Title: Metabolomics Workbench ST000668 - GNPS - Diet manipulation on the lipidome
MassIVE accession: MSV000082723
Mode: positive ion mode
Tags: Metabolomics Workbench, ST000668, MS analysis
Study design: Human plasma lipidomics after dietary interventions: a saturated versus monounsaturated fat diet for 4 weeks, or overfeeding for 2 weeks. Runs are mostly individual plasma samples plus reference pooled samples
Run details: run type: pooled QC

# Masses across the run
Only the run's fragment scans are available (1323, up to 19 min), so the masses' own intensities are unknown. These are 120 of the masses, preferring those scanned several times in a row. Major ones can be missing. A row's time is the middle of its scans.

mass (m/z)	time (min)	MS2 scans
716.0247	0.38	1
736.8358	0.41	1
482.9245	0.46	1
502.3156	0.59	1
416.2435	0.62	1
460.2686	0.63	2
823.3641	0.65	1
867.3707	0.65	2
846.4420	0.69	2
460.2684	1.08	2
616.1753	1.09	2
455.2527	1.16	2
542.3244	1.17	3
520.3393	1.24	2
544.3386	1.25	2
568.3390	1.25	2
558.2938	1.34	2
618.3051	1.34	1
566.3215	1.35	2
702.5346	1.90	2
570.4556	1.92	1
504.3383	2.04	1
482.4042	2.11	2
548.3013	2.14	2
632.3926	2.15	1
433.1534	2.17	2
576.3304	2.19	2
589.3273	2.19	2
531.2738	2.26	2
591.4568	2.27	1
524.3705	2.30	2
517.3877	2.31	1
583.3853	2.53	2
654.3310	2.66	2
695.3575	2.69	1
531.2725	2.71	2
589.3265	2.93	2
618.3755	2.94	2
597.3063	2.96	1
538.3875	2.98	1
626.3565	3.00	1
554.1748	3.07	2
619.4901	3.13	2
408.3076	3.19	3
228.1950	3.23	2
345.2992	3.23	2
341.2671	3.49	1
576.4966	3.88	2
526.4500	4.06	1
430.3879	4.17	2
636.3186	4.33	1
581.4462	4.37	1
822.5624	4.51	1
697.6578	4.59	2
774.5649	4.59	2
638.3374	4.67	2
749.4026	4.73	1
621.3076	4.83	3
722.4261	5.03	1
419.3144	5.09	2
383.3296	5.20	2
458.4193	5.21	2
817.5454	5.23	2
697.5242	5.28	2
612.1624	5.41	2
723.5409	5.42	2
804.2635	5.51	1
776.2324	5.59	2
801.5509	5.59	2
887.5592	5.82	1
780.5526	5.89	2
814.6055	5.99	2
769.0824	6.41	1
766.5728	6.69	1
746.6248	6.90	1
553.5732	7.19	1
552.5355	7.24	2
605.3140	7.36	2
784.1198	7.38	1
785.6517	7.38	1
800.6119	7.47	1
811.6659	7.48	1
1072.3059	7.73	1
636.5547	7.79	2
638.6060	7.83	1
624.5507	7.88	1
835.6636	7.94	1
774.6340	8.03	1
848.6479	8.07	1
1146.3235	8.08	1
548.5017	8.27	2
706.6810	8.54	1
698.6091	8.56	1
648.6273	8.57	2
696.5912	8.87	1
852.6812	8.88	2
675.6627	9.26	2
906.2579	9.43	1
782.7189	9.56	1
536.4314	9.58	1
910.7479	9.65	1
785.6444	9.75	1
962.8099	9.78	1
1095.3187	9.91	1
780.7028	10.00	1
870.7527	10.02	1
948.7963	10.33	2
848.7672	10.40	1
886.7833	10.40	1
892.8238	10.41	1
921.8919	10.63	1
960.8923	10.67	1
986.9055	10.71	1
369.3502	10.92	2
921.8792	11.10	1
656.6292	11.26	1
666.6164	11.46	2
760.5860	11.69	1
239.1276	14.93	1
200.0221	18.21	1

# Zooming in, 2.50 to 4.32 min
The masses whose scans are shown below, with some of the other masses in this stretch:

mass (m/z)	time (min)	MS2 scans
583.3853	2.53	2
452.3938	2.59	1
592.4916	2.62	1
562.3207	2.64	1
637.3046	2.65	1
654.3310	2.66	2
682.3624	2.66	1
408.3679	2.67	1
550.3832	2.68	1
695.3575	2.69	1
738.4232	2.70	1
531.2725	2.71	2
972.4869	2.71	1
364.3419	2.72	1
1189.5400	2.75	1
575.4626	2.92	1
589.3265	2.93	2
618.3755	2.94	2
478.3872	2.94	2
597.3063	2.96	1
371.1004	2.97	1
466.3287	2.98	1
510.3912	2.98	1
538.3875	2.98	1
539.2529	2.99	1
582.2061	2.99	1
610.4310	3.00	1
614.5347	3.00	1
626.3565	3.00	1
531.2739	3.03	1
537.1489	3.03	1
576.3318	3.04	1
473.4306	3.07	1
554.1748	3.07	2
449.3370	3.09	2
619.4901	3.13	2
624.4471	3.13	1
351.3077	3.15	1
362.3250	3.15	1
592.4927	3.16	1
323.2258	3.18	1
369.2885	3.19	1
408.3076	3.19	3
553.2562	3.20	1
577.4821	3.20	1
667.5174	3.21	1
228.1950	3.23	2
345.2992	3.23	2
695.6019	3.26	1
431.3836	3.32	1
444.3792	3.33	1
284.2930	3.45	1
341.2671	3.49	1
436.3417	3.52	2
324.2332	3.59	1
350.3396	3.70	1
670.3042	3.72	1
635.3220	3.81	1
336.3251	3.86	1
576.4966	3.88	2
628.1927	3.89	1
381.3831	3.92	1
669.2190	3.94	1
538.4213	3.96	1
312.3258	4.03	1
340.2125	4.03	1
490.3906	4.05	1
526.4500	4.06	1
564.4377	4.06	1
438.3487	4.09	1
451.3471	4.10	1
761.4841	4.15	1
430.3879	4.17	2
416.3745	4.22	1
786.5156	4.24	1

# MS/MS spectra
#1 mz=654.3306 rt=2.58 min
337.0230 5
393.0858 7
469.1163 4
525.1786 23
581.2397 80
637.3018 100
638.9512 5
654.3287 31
Tentatively CC(C)(C)c1ccc(OP2(=O)OCC3(CO2)COP(=O)(Oc2ccc(C(C)(C)C)cc2C(C)(C)C)OC3)c(C(C)(C)C)c1 (C33H50O8P2, [M+NH4]+).
Annotated peaks:
- 654.3287 C33H54NO8P2+ (precursor)
- 637.3018 C33H51O8P2+
- 581.2397 C29H43O8P2+
- 525.1786 C25H35O8P2+
- 393.0858 C15H23O8P2+
- 337.0230 C11H15O8P2+
Structure candidates for C33H50O8P2 [M+NH4]+, most likely first:
- CC(C)(C)c1ccc(OP2(=O)OCC3(CO2)COP(=O)(Oc2ccc(C(C)(C)C)cc2C(C)(C)C)OC3)c(C(C)(C)C)c1 (0.63)
- other (0.37)

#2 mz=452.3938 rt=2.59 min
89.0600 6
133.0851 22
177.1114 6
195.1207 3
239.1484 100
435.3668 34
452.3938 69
C24H54NO6+; most likely C24H50O6 as [M+NH4]+. No structure assigned.
Annotated peaks:
- 452.3938 C24H54NO6+ (precursor)
- 435.3668 C24H51O6+
- 239.1484 C10H23O6+
Structure candidates for C24H50O6 [M+NH4]+, most likely first:
- CCCCCCCCCCCCCCOCCOCCOCCOCCOCCO (0.43)
- CCCCCCCCCCCCC(C)OCCOCCOCCOCCOCCO (in silico) (0.05)
- other (0.52)

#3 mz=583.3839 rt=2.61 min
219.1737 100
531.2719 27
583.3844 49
Tentative composition C33H51N4O5+.
Annotated peaks:
- 583.3844 C33H51N4O5+ (precursor)
- 219.1737 C15H23O+
Structure candidates for C33H47N3O5 [M+NH4]+, most likely first:
- CC(C)(C)c1cc(Cn2c(=O)[nH]c(=O)n(Cc3cc(C(C)(C)C)c(O)c(C(C)(C)C)c3)c2=O)cc(C(C)(C)C)c1O (0.46)
- other (0.54)

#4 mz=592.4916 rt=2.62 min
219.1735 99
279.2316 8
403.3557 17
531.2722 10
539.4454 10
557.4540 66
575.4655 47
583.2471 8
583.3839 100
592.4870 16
C36H66NO5+; most likely C36H62O5 as [M+NH4]+. No structure assigned.
Annotated peaks:
- 592.4870 C36H66NO5+ (precursor)
- 575.4655 C36H63O5+
- 557.4540 C36H61O4+
- 539.4454 C36H59O3+
- 403.3557 C27H47O2+
- 279.2316 C18H31O2+
- 219.1735 C15H23O+

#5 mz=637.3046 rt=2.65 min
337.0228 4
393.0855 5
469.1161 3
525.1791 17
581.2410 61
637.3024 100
Comes out with scan 1, and the two masses fit one molecule, C33H50O8P2, as [M+NH4]+ there and [M+H]+ here. That would make the ion C33H51O8P2+.
Annotated peaks:
- 637.3024 C33H51O8P2+ (precursor)
- 581.2410 C29H43O8P2+
- 525.1791 C25H35O8P2+
- 469.1161 C21H27O8P2+
- 393.0855 C15H23O8P2+
- 337.0228 C11H15O8P2+

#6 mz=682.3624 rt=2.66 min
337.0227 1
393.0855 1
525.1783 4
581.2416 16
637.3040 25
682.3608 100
Losses from the precursor: C2H7N to 637.3040. Formula candidates: C31H56NO15+ 0.60. Assuming C31H56NO15+: assigned ions: 637.3040 C29H49O15+, 581.2416 C25H41O15+, 525.1783 C21H33O15+, 393.0855 C11H21O15+. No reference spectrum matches.

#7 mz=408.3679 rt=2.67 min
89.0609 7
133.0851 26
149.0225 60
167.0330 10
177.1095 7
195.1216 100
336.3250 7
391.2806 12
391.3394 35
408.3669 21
Tentatively 2-[2-[2-(2-tetradecoxyethoxy)ethoxy]ethoxy]ethanol, CCCCCCCCCCCCCCOCCOCCOCCOCCO or a related isomer (C22H46O5, [M+NH4]+). Likely class: Organooxygen compounds.
Annotated peaks:
- 408.3669 C22H50NO5+ (precursor)
- 391.3394 C22H47O5+
- 336.3250 C22H42NO+
- 195.1216 C8H19O5+

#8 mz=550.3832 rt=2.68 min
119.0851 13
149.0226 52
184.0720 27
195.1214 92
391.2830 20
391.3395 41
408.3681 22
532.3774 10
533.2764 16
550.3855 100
Tentative composition C28H57NO7P+. This scan alone may not settle the call.

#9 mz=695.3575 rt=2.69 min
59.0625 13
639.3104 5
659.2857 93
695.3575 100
Tentative composition C35H57N2O8P2+. Another ion of the same compound would help confirm this. Some main peaks are unassigned, so the spectrum may be mixed.

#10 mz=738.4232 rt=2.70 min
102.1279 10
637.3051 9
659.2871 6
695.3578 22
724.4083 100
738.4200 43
Low-mass fragments fit 102.1279 C6H16N+. Formula candidates: C35H64NO15+ 0.16. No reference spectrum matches.

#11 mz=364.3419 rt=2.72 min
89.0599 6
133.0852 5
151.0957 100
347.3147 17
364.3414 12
Likely 2-[2-(2-tetradecoxyethoxy)ethoxy]ethanol, CCCCCCCCCCCCCCOCCOCCOCCO or a close isomer (C20H42O4, [M+NH4]+).
Annotated peaks:
- 364.3414 C20H46NO4+ (precursor)
- 347.3147 C20H43O4+
- 151.0957 C6H15O4+

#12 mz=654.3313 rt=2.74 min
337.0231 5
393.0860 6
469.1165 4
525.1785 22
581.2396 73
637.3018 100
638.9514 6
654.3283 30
Tentatively CC(C)(C)c1ccc(OP2(=O)OCC3(CO2)COP(=O)(Oc2ccc(C(C)(C)C)cc2C(C)(C)C)OC3)c(C(C)(C)C)c1 (C33H50O8P2, [M+NH4]+).
Annotated peaks:
- 654.3283 C33H54NO8P2+ (precursor)
- 637.3018 C33H51O8P2+
- 581.2396 C29H43O8P2+
- 525.1785 C25H35O8P2+
- 393.0860 C15H23O8P2+
Structure candidates for C33H50O8P2 [M+NH4]+, most likely first:
- CC(C)(C)c1ccc(OP2(=O)OCC3(CO2)COP(=O)(Oc2ccc(C(C)(C)C)cc2C(C)(C)C)OC3)c(C(C)(C)C)c1 (0.63)
- other (0.37)

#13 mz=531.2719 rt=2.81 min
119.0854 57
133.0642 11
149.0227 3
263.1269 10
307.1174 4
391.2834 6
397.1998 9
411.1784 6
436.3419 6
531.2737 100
Tentative composition C33H39O6+. Another ion of the same compound would help confirm this.
Annotated peaks:
- 531.2737 C33H39O6+ (precursor)
- 411.1784 C24H27O6+
- 397.1998 C24H29O5+
- 307.1174 C16H19O6+
- 263.1269 C15H19O4+
- 149.0227 C8H5O3+
- 133.0642 C9H9O+
- 119.0854 C9H11+

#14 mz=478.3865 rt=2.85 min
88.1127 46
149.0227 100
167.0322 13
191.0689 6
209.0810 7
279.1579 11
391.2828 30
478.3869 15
Tentative composition C29H52NO4+.
Annotated peaks:
- 478.3869 C29H52NO4+ (precursor)
- 391.2828 C24H39O4+
- 279.1579 C16H23O4+
- 209.0810 C11H13O4+
- 191.0689 C11H11O3+
- 149.0227 C8H5O3+
- 88.1127 C5H14N+

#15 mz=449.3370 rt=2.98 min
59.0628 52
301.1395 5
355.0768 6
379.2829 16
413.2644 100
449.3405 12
Composition C26H45N2O4+; not identified further. Another ion of the same compound would help confirm this. Some main peaks are unassigned, so the spectrum may be mixed.

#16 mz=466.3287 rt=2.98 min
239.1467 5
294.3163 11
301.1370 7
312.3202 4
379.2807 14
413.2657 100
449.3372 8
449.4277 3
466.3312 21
Tentative composition C23H49NO6P+. This scan alone may not settle the call.

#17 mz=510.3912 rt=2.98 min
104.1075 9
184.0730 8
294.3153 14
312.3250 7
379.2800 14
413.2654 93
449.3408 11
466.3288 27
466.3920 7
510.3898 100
Tentative composition C26H57NO6P+.

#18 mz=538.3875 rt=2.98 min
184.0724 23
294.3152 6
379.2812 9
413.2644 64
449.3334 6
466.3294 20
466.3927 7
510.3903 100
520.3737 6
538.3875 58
A weak lead: LPC 19:0, C27H56NO7P, [M+H]+. This scan alone may not settle the call.
Annotated peaks:
- 538.3875 C27H57NO7P+ (precursor)
- 520.3737 C27H55NO6P+
- 510.3903 C26H57NO6P+
- 466.3294 C23H49NO6P+
- 413.2644 C19H42O7P+
- 294.3152 C20H40N+
- 184.0724 C5H15NO4P+

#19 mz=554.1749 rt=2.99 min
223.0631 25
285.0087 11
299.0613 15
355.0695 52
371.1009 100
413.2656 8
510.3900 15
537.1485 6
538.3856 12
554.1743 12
Likely siloxane background ion.

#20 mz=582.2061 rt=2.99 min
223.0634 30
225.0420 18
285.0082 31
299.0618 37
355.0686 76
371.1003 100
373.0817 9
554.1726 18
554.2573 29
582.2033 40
Likely siloxane background ion.

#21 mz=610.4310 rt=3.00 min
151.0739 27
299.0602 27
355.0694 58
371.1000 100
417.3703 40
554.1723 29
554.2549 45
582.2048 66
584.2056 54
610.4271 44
Composition C34H60NO8+; not identified further. This scan alone may not settle the call. Some main peaks are unassigned, so the spectrum may be mixed.

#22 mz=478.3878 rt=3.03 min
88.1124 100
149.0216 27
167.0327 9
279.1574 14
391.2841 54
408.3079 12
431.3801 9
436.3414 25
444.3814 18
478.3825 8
Tentative composition C29H52NO4+.
Annotated peaks:
- 478.3825 C29H52NO4+ (precursor)
- 436.3414 C26H46NO4+
- 408.3079 C24H42NO4+
- 391.2841 C24H39O4+
- 279.1574 C16H23O4+
- 167.0327 C8H7O4+
- 88.1124 C5H14N+

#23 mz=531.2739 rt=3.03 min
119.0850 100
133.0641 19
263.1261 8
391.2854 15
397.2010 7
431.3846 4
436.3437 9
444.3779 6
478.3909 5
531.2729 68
Tentative composition C33H39O6+. Another ion of the same compound would help confirm this.
Annotated peaks:
- 531.2729 C33H39O6+ (precursor)
- 397.2010 C24H29O5+
- 263.1261 C15H19O4+
- 133.0641 C9H9O+
- 119.0850 C9H11+

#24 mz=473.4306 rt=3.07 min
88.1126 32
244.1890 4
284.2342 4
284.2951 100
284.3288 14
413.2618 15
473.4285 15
Formula candidates: C27H57N2O4+ 0.68. Assuming C27H57N2O4+: peaks explained: 284.3288 C19H42N+, 284.2951 C18H38NO+, 88.1126 C5H14N+. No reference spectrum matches.

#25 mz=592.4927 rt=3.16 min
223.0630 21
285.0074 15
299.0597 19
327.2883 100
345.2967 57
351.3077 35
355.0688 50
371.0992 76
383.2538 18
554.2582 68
Tentative composition C36H66NO5+.

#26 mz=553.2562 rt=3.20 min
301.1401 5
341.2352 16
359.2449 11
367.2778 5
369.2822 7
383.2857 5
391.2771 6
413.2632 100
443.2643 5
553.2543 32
Formula candidates: C27H41N2O8S+ 0.08. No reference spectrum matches.

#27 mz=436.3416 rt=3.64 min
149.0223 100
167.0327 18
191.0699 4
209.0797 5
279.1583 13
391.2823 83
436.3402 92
C26H46NO4+; most likely C26H42O4 as [M+NH4]+. No structure assigned. Likely class: Benzene and substituted derivatives.
Annotated peaks:
- 436.3402 C26H46NO4+ (precursor)
- 391.2823 C24H39O4+
- 279.1583 C16H23O4+
- 209.0797 C11H13O4+
- 191.0699 C11H11O3+
- 167.0327 C8H7O4+
- 149.0223 C8H5O3+

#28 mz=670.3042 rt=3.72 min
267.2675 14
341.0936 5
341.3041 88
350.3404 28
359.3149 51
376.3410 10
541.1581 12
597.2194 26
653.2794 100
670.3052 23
Losses from the precursor: NH3 to 653.2794. Formula candidates: C32H48NO14+ 0.82. If right, neutral C32H44O14, [M+NH4]+. Assuming C32H48NO14+: fragment formulas: 653.2794 C32H45O14+, 597.2194 C28H37O14+, 341.3041 C21H41O3+, 267.2675 C18H35O+. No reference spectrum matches.

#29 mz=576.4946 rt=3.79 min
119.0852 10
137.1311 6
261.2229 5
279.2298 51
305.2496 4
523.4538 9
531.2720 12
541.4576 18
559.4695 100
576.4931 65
C36H66NO4+; most likely C36H62O4 as [M+NH4]+. No structure assigned.
Annotated peaks:
- 576.4931 C36H66NO4+ (precursor)
- 559.4695 C36H63O4+
- 541.4576 C36H61O3+
- 279.2298 C18H31O2+
- 137.1311 C10H17+
- 119.0852 C9H11+

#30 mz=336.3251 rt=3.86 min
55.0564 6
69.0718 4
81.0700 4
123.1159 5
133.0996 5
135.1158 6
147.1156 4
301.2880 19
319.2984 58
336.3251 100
Composition C22H42NO+; not identified further.
Annotated peaks:
- 336.3251 C22H42NO+ (precursor)
- 319.2984 C22H39O+
- 301.2880 C22H37+
- 147.1156 C11H15+
- 135.1158 C10H15+
- 123.1159 C9H15+
- 81.0700 C6H9+

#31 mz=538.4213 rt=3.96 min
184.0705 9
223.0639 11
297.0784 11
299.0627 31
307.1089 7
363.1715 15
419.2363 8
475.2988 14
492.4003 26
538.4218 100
Tentative composition C28H61NO6P+.

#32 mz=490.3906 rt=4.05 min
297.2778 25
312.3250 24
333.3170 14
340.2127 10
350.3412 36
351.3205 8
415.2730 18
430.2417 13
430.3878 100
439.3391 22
Tentative composition C27H56NO4S+.
Annotated peaks:
- 430.3878 C25H52NO4+
- 350.3412 C23H44NO+
- 312.3250 C20H42NO+
- 297.2778 C19H37O2+

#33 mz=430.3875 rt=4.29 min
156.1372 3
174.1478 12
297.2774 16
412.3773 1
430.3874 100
C25H52NO4+; most likely C25H51NO4 as [M+H]+. No structure assigned.
Annotated peaks:
- 430.3874 C25H52NO4+ (precursor)
- 412.3773 C25H50NO3+
- 297.2774 C19H37O2+
- 174.1478 C9H20NO2+
- 156.1372 C9H18NO+
Structure candidates for C25H51NO4 [M+H]+, most likely first:
- CCCCCCCCCCCCCCCC(=O)OC(C)CN(CC(C)O)CC(C)O (in silico) (0.17)
- other (0.83)

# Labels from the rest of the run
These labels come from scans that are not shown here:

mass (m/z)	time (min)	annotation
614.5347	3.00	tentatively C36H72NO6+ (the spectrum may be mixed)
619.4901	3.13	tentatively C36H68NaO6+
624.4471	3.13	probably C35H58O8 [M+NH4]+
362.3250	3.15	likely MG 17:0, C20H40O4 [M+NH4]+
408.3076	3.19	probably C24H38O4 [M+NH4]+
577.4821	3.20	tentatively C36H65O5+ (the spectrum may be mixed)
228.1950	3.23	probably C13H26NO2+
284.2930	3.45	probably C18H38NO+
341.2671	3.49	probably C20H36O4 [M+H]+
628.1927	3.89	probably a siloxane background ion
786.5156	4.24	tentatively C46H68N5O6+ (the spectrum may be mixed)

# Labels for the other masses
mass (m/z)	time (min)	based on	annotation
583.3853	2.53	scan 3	tentatively C33H51N4O5+
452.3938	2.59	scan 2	probably C24H50O6 [M+NH4]+, in a PEG-type series, so probably a contaminant
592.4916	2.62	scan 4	probably C36H62O5 [M+NH4]+
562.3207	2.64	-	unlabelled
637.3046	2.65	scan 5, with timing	probably [M+H]+ of the molecule that gives 654.3310 (C33H50O8P2), usually a lab contaminant
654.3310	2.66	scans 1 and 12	tentatively CC(C)(C)c1ccc(OP2(=O)OCC3(CO2)COP(=O)(Oc2ccc(C(C)(C)C)cc2C(C)(C)C)OC3)c(C(C)(C)C)c1, C33H50O8P2 [M+NH4]+, usually a lab contaminant
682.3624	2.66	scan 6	unlabelled
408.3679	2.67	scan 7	tentatively 2-[2-[2-(2-tetradecoxyethoxy)ethoxy]ethoxy]ethanol or an isomer, C22H46O5 [M+NH4]+, usually a lab contaminant
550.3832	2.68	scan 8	tentatively C28H57NO7P+
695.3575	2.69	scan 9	tentatively C35H57N2O8P2+ (the spectrum may be mixed)
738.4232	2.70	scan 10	unlabelled
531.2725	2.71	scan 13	tentatively C33H39O6+
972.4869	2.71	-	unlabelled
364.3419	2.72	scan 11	likely 2-[2-(2-tetradecoxyethoxy)ethoxy]ethanol or an isomer, C20H42O4 [M+NH4]+, usually a lab contaminant
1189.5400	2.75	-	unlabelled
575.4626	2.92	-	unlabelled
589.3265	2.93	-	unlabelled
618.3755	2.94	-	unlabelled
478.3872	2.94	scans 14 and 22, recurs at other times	tentatively C29H52NO4+ (perhaps background, or a peak's tail)
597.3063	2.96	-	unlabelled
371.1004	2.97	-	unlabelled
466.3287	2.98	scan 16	tentatively C23H49NO6P+
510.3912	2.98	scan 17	tentatively C26H57NO6P+
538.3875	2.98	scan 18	tentatively LPC 19:0, C27H56NO7P [M+H]+
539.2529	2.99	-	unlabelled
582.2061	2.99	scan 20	probably a siloxane background ion
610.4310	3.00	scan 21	probably C34H60NO8+ (the spectrum may be mixed)
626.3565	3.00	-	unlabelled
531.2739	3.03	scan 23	tentatively C33H39O6+
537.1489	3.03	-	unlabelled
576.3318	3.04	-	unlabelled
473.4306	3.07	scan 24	unlabelled
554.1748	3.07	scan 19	probably a siloxane background ion
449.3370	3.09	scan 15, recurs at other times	probably C26H45N2O4+ (the spectrum may be mixed) (perhaps background, or a peak's tail)
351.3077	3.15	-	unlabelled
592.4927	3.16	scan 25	tentatively C36H66NO5+
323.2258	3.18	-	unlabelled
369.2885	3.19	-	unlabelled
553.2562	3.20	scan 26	unlabelled
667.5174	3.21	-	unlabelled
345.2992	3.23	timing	probably [M+H]+ of the molecule that gives 362.3250 (likely MG 17:0)
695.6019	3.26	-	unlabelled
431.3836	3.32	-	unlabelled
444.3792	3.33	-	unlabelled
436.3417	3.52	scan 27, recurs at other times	probably C26H42O4 [M+NH4]+ (perhaps background, or a peak's tail)
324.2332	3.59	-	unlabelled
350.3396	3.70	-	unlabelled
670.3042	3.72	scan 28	unlabelled
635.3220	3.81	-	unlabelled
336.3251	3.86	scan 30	C22H42NO+
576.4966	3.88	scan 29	probably C36H62O4 [M+NH4]+
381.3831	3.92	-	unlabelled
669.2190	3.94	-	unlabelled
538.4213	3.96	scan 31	tentatively C28H61NO6P+
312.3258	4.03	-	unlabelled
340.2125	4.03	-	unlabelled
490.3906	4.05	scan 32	tentatively C27H56NO4S+
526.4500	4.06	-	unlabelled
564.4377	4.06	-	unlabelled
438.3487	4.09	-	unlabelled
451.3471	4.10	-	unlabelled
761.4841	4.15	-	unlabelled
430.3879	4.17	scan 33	probably C25H51NO4 [M+H]+
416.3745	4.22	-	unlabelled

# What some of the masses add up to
- At 2.66 min, 2 masses probably come from one molecule, tentatively CC(C)(C)c1ccc(OP2(=O)OCC3(CO2)COP(=O)(Oc2ccc(C(C)(C)C)cc2C(C)(C)C)OC3)c(C(C)(C)C)c1 (C33H50O8P2), usually a lab contaminant: 654.3310 [M+NH4]+ and 637.3046 [M+H]+.
- At 3.15 min, 2 masses probably come from one molecule, likely MG 17:0 (C20H40O4): 362.3250 [M+NH4]+ and 345.2992 [M+H]+.